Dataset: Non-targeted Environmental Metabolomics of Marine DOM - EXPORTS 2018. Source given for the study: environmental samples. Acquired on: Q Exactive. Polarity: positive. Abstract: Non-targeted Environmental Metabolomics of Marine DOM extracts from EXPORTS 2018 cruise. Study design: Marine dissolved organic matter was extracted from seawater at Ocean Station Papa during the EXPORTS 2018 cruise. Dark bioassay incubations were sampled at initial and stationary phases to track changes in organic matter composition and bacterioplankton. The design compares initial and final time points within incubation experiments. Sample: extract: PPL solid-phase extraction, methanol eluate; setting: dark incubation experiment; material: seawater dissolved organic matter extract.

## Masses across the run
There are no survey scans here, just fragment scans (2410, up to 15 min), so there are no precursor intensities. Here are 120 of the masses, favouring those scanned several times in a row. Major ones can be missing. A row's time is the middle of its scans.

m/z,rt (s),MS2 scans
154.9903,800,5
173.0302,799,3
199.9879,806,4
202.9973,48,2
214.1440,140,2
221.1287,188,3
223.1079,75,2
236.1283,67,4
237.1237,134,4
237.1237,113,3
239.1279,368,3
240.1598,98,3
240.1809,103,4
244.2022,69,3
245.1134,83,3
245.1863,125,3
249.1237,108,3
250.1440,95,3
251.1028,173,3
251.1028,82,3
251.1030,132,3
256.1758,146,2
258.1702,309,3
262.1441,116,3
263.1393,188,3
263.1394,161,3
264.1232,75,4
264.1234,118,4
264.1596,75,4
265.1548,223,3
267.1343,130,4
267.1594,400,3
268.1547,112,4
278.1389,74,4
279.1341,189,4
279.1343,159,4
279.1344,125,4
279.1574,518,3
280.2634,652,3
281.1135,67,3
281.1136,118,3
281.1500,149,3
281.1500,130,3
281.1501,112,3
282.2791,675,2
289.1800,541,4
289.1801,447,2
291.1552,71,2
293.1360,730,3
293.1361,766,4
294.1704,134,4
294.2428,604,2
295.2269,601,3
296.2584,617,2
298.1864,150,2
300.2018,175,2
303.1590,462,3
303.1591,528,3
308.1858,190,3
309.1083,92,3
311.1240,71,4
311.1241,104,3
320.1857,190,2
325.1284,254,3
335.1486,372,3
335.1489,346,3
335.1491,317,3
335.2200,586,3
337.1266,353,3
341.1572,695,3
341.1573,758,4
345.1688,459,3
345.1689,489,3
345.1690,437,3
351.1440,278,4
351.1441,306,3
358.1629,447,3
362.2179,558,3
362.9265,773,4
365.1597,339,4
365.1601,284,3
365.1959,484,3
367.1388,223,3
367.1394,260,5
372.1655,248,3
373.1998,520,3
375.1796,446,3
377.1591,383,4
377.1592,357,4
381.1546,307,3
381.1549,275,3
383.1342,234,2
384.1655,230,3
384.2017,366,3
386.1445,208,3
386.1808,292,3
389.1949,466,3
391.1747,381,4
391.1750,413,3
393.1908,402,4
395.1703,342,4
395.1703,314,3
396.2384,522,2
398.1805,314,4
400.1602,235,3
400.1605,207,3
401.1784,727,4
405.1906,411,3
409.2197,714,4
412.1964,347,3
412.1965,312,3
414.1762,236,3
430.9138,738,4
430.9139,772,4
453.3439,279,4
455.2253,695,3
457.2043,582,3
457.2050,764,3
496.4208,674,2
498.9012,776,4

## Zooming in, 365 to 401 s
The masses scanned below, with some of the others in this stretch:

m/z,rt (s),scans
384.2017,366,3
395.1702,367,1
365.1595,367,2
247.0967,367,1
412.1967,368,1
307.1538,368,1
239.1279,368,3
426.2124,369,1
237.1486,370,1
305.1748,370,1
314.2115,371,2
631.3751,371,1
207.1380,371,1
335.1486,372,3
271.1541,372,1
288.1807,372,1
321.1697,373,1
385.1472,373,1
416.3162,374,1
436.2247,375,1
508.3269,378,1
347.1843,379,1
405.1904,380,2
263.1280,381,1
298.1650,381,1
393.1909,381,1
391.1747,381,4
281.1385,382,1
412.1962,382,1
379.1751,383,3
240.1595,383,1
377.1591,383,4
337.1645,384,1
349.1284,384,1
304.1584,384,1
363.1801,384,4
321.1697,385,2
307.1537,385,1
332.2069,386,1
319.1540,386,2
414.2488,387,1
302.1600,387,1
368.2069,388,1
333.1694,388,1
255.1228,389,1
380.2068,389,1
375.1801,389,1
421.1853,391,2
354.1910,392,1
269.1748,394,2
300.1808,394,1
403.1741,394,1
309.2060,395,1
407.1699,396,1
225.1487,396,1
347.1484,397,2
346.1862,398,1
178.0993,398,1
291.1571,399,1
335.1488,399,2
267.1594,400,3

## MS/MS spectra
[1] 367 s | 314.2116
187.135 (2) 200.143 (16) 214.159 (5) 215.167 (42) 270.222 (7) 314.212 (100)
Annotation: Precursor loses CO2 to 270.222. The ion is C20H28NO2+. A better scan would help confirm this. Confidence 0.92.

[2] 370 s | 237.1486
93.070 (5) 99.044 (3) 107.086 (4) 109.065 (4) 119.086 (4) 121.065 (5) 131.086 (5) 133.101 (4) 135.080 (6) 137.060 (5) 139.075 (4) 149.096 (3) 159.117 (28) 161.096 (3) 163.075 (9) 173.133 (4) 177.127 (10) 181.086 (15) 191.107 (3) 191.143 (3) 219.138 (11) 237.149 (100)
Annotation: Assigned ions: 219.138 C14H19O2+, 181.086 C10H13O3+, 177.127 C12H17O+, 159.117 C12H15+. Likely formula C14H20O3 ([M+H]+, ion C14H21O3+). Confidence 0.90.

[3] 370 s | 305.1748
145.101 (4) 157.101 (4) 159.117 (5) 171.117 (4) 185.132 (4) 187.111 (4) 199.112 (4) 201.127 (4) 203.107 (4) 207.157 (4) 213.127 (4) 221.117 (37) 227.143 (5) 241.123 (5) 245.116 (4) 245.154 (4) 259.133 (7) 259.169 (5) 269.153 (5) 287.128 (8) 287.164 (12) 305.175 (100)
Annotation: Fragments: 287.164 C18H23O3+, 269.153 C18H21O2+, 259.133 C16H19O3+, 221.117 C13H17O3+. The ion is C18H25O4+. Confidence 1.00.

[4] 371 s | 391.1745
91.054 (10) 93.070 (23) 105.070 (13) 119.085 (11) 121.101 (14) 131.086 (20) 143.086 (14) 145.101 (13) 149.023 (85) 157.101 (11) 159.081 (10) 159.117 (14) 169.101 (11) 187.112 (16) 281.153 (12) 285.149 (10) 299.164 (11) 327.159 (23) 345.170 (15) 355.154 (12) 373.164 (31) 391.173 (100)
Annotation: Fragment formulas: 373.164 C21H25O6+, 327.159 C20H23O4+, 149.023 C8H5O3+, 93.070 C7H9+. Tentative composition C21H27O7+. Confidence 0.81.

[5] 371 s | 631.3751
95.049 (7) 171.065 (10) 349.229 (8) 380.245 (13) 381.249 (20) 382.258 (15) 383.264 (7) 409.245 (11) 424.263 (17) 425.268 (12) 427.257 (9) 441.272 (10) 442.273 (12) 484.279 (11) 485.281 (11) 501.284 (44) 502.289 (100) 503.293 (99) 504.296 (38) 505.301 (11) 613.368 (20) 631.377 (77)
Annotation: Low-mass fragments fit 95.049 C6H7O+. No confident formula. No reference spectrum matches.

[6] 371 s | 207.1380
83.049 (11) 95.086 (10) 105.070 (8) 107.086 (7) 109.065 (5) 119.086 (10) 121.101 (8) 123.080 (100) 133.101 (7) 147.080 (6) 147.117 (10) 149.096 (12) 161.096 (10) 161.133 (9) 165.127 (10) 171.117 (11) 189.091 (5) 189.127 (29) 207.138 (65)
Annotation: Assigned product ions: 189.127 C13H17O+, 171.117 C13H15+, 149.096 C10H13O+, 83.049 C5H7O+. The ion is C13H19O2+. Confidence 1.00.
Chance of each structure for C13H18O2 [M+H]+:
4-Oxo-b-ionone, CC(=O)C=CC1=C(C)C(=O)CCC1(C)C, p=5%
3,5,5-trimethyl-4-[(E)-3-oxobut-1-enyl]cyclohex-2-en-1-one, CC(=O)C=CC1C(C)=CC(=O)CC1(C)C, p=5%
CC1=CCC2(O1)C(C)=CC(=O)CC2(C)C, p=5%
none of these, p=85%

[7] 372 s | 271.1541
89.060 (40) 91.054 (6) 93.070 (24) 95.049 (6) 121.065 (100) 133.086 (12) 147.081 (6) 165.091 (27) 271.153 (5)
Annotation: Fragment formulas: 121.065 C8H9O+, 89.060 C4H9O2+. The ion is C14H23O5+. Confidence 1.00. Class: Phenol ethers.

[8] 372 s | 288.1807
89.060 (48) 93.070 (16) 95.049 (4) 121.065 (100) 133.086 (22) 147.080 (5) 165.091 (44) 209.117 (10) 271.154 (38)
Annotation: Precursor loses NH3 to 271.154. Assigned ions: 271.154 C14H23O5+, 209.117 C12H17O3+, 133.086 C6H13O3+, 121.065 C8H9O+, 93.070 C7H9+, 89.060 C4H9O2+. Likely 2-[2-[2-(2-phenoxyethoxy)ethoxy]ethoxy]ethanol, OCCOCCOCCOCCOc1ccccc1 (C14H22O5, [M+NH4]+). Confidence 0.75. Class: Phenol ethers.
Chance of each structure for C14H22O5 [M+NH4]+:
2-[2-[2-(2-phenoxyethoxy)ethoxy]ethoxy]ethanol, OCCOCCOCCOCCOc1ccccc1, p=75%
none of these, p=25%

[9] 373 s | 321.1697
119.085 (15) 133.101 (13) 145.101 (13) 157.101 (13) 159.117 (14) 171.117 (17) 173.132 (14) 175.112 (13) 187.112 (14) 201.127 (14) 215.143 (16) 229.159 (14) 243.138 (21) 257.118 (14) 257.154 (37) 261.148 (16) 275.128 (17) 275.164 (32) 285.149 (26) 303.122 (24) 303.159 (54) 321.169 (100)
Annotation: Fragments: 303.159 C18H23O4+, 285.149 C18H21O3+, 275.164 C17H23O3+, 257.154 C17H21O2+. The ion is C18H25O5+. Confidence 1.00.

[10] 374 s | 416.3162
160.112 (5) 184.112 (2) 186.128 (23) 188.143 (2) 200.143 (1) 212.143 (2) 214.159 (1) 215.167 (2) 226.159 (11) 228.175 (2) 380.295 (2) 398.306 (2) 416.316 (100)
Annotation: Assigned ions: 226.159 C16H20N+, 188.143 C13H18N+, 186.128 C13H16N+, 160.112 C11H14N+. The ion is C26H42NO3+. Confidence 0.99.

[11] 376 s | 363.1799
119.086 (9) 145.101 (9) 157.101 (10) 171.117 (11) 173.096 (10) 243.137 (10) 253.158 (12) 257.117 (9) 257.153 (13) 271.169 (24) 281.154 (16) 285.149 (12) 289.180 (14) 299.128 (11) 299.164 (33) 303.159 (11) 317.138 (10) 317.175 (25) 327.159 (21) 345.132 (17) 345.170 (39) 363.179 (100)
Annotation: Fragment formulas: 345.170 C20H25O5+, 299.164 C19H23O3+. Likely formula C20H26O6 ([M+H]+, ion C20H27O6+). Confidence 0.92.

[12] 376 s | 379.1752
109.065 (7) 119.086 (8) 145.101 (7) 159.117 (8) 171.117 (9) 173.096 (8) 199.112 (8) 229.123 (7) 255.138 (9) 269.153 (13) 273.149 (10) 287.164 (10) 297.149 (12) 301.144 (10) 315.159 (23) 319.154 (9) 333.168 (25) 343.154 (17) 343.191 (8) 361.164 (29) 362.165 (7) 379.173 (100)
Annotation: Fragment formulas: 361.164 C20H25O6+, 343.154 C20H23O5+, 315.159 C19H23O4+, 301.144 C18H21O4+, 297.149 C19H21O3+, 269.153 C18H21O2+. Likely formula C20H26O7 ([M+H]+, ion C20H27O7+). Confidence 0.92.

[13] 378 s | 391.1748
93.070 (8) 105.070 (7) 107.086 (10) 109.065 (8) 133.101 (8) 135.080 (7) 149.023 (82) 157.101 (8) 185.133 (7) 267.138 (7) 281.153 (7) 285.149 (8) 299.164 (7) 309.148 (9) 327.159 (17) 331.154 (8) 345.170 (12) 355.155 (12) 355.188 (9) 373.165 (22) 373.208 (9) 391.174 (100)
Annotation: Assigned product ions: 373.165 C21H25O6+, 327.159 C20H23O4+, 149.023 C8H5O3+. Likely formula C21H26O7 ([M+H]+, ion C21H27O7+). Confidence 0.80.

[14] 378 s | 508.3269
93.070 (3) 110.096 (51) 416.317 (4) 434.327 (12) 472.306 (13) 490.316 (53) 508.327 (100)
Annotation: Fragments: 490.316 C28H44NO6+, 472.306 C28H42NO5+, 434.327 C26H44NO4+, 416.317 C26H42NO3+, 110.096 C7H12N+, 93.070 C7H9+. The ion is C28H46NO7+. Confidence 1.00.

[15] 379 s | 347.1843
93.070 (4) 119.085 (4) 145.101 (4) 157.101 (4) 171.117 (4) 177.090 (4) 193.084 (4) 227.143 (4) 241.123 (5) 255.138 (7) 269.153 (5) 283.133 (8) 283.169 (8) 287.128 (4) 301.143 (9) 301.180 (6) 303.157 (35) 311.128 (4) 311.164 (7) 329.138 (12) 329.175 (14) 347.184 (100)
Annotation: Precursor loses C2H6O to 301.143, CH2O2 + H2O to 283.169. Tentative composition C20H27O5+. A better scan would help confirm this. Confidence 0.81.

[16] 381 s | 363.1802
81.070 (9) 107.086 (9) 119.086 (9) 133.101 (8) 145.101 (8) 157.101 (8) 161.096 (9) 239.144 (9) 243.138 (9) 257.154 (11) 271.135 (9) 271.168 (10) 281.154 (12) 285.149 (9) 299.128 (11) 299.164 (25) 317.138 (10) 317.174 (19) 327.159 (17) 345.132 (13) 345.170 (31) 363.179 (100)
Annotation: Assigned ions: 345.170 C20H25O5+, 327.159 C20H23O4+, 317.174 C19H25O4+, 299.164 C19H23O3+, 281.154 C19H21O2+, 257.154 C17H21O2+. Likely formula C20H26O6 ([M+H]+, ion C20H27O6+). Confidence 0.92.

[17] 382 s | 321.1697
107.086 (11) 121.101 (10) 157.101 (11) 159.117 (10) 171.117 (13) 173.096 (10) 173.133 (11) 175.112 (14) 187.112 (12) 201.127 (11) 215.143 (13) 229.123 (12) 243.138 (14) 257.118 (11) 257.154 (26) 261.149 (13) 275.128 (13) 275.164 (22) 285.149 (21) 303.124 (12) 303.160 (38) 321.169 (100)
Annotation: Peaks explained: 303.160 C18H23O4+, 257.154 C17H21O2+. The ion is C18H25O5+. Confidence 1.00.

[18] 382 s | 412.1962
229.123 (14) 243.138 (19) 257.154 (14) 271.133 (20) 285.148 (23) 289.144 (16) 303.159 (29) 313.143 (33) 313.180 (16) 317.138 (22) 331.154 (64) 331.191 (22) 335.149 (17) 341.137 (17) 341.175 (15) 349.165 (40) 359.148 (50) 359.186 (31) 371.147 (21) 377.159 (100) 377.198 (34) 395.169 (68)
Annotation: Peaks explained: 377.159 C20H25O7+, 331.154 C19H23O5+. Likely formula C20H26O8 ([M+NH4]+, ion C20H30NO8+). Confidence 0.97.

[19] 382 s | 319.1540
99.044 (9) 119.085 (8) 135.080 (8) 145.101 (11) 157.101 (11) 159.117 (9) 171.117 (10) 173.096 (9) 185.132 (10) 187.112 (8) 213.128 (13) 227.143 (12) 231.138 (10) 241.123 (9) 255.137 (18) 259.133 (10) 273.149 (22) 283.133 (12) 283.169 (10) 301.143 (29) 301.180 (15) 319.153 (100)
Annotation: The ion is C18H23O5+. Confidence 1.00.

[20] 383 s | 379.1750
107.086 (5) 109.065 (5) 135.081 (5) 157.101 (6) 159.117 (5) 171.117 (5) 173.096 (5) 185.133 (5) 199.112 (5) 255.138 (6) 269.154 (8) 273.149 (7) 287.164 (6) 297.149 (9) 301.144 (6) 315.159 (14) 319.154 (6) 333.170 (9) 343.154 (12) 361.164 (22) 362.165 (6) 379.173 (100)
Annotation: Fragment formulas: 361.164 C20H25O6+, 315.159 C19H23O4+. Likely formula C20H26O7 ([M+H]+, ion C20H27O7+). Confidence 0.95.

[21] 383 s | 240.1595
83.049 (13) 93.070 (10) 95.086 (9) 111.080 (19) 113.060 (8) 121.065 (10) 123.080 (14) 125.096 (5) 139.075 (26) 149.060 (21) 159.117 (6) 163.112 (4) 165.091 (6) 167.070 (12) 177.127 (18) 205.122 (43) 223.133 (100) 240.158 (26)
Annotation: Fragment formulas: 223.133 C13H19O3+, 205.122 C13H17O2+, 139.075 C8H11O2+, 111.080 C7H11O+. The ion is C13H22NO3+. Confidence 1.00.

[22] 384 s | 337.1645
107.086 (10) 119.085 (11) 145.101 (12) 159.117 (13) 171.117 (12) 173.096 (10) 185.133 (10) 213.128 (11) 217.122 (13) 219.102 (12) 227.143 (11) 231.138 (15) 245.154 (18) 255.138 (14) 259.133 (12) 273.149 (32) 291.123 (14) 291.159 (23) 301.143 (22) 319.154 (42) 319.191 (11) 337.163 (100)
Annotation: Assigned ions: 319.154 C18H23O5+, 291.159 C17H23O4+, 273.149 C17H21O3+. Likely formula C18H24O6 ([M+H]+, ion C18H25O6+). Confidence 0.96.

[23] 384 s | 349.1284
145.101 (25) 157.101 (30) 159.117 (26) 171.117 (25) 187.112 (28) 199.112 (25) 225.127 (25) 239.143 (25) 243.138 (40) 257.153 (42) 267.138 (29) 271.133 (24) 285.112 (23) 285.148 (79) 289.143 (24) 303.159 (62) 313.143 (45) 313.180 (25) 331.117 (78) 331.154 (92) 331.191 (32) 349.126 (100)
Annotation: Precursor loses H2O to 331.117, CH2O2 + H2O to 285.112. Fragment formulas: 331.117 C18H19O6+, 243.138 C16H19O2+, 187.112 C13H15O+, 157.101 C12H13+. Likely formula C18H20O7 ([M+H]+, ion C18H21O7+). Confidence 0.75.

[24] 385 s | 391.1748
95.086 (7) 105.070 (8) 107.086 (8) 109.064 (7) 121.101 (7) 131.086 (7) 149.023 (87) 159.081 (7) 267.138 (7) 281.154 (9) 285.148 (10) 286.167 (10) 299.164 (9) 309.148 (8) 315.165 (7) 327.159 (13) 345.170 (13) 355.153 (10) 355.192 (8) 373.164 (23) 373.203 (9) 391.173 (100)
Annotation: Fragments: 373.164 C21H25O6+, 345.170 C20H25O5+, 327.159 C20H23O4+, 149.023 C8H5O3+. Likely formula C21H26O7 ([M+H]+, ion C21H27O7+). Confidence 0.79.

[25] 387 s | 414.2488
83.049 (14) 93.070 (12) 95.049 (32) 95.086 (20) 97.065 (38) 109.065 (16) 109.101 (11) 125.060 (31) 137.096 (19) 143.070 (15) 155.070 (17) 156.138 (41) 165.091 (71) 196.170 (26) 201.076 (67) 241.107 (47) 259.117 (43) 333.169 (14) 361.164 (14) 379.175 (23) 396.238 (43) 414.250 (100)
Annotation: Assigned ions: 396.238 C21H34NO6+, 259.117 C12H19O6+, 241.107 C12H17O5+, 201.076 C9H13O5+, 165.091 C10H13O2+, 156.138 C9H18NO+. The ion is C21H36NO7+. Confidence 1.00.

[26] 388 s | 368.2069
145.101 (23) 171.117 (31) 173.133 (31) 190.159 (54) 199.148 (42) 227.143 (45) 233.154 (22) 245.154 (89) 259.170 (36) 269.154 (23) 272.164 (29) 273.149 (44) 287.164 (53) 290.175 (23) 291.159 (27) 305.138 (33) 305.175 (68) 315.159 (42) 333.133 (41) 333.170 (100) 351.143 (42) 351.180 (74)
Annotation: Fragment formulas: 333.170 C19H25O5+, 245.154 C16H21O2+. The ion is C19H30NO6+. Confidence 1.00.

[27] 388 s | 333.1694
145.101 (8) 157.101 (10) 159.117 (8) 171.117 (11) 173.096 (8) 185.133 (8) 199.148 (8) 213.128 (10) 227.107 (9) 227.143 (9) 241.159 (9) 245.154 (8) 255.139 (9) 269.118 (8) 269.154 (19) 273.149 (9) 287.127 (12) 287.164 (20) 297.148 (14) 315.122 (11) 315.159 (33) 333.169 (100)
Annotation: Fragment formulas: 315.159 C19H23O4+, 287.164 C18H23O3+, 269.154 C18H21O2+. The ion is C19H25O5+. Confidence 1.00.

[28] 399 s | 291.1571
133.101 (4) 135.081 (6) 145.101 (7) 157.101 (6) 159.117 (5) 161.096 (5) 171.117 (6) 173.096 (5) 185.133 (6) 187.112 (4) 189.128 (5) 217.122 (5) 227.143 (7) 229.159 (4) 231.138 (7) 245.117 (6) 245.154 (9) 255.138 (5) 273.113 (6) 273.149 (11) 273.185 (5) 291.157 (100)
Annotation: Low-mass fragments fit 171.117 C13H15+, 135.081 C9H11O+, 133.101 C10H13+. No confident formula. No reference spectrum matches.

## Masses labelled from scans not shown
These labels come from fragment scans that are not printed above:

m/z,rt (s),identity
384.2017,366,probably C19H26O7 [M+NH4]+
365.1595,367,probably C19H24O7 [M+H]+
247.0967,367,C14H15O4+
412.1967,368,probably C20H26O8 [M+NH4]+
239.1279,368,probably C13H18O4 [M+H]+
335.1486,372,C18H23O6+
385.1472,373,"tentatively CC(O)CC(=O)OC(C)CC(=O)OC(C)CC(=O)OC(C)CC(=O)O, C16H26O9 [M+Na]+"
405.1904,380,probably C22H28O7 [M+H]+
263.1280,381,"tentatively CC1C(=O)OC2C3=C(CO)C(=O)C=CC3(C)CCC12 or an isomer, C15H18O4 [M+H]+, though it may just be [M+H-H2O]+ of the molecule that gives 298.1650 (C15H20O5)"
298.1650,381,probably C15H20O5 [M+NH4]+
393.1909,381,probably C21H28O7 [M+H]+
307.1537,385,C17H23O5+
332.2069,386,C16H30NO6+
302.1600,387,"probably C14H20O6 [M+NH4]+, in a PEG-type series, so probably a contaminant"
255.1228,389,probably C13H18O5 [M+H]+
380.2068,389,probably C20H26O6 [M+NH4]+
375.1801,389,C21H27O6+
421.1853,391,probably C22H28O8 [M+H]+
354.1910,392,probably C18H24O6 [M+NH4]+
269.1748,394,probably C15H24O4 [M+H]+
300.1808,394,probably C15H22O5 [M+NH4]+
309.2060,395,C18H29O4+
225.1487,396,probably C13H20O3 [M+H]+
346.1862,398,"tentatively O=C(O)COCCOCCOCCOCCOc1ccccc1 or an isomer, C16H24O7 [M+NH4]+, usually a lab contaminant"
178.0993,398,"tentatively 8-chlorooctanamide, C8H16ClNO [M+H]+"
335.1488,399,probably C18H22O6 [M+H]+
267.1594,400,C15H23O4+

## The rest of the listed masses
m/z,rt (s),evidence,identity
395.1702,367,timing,probably [M+H]+ of the molecule that gives 412.1967 (C20H26O8)
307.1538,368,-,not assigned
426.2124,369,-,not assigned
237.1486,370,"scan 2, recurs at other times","probably C14H20O3 [M+H]+ (perhaps background, or a peak's tail)"
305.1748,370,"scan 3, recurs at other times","C18H25O4+ (perhaps background, or a peak's tail)"
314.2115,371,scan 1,probably C20H28NO2+
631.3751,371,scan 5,not assigned
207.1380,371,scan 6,C13H19O2+
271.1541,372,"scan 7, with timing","probably [M+H]+ of the molecule that gives 288.1807 (C14H22O5), usually a lab contaminant"
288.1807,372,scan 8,"likely 2-[2-[2-(2-phenoxyethoxy)ethoxy]ethoxy]ethanol, C14H22O5 [M+NH4]+, usually a lab contaminant"
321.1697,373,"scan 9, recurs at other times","C18H25O5+ (perhaps background, or a peak's tail)"
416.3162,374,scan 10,C26H42NO3+
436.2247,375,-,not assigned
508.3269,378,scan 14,C28H46NO7+
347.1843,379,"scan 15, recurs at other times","tentatively C20H27O5+ (perhaps background, or a peak's tail)"
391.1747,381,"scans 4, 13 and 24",probably C21H26O7 [M+H]+
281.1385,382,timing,probably [M+H]+ of the molecule that gives 298.1650 (C15H20O5)
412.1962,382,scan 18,probably C20H26O8 [M+NH4]+
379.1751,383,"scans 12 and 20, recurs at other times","probably C20H26O7 [M+H]+ (perhaps background, or a peak's tail)"
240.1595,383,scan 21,C13H22NO3+
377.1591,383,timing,probably [M+H-H2O]+ of the molecule that gives 412.1962 (C20H26O8)
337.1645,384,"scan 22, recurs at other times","probably C18H24O6 [M+H]+ (perhaps background, or a peak's tail)"
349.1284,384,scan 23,probably C18H20O7 [M+H]+
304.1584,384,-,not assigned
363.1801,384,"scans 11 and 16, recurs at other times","probably C20H26O6 [M+H]+ (perhaps background, or a peak's tail)"
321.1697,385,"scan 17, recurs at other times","C18H25O5+ (perhaps background, or a peak's tail)"
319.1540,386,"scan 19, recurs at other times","C18H23O5+ (perhaps background, or a peak's tail)"
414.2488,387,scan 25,C21H36NO7+
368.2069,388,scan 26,C19H30NO6+
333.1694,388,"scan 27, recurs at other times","C19H25O5+ (perhaps background, or a peak's tail)"
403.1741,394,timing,probably [M+H-H2O]+ of the molecule that gives 421.1853 (C22H28O8)
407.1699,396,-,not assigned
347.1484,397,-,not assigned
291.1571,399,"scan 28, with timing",probably [M+Na]+ of the molecule that gives 269.1748 (C15H24O4)

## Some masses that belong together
- At 368 s, 2 masses probably come from one molecule, C20H26O8: 412.1967 [M+NH4]+ and 395.1702 [M+H]+.
- At 372 s, 2 masses probably come from one molecule, likely 2-[2-[2-(2-phenoxyethoxy)ethoxy]ethoxy]ethanol (C14H22O5), usually a lab contaminant: 288.1807 [M+NH4]+ and 271.1541 [M+H]+.
- At 381 s, 2 masses probably come from one molecule, C15H20O5: 298.1650 [M+NH4]+ and 281.1385 [M+H]+.
- At 382 s, 2 masses probably come from one molecule, C20H26O8: 412.1962 [M+NH4]+ and 377.1591 [M+H-H2O]+.
- At 391 s, 2 masses probably come from one molecule, C22H28O8: 421.1853 [M+H]+ and 403.1741 [M+H-H2O]+.
- At 394 s, 2 masses probably come from one molecule, C15H24O4: 269.1748 [M+H]+ and 291.1571 [M+Na]+.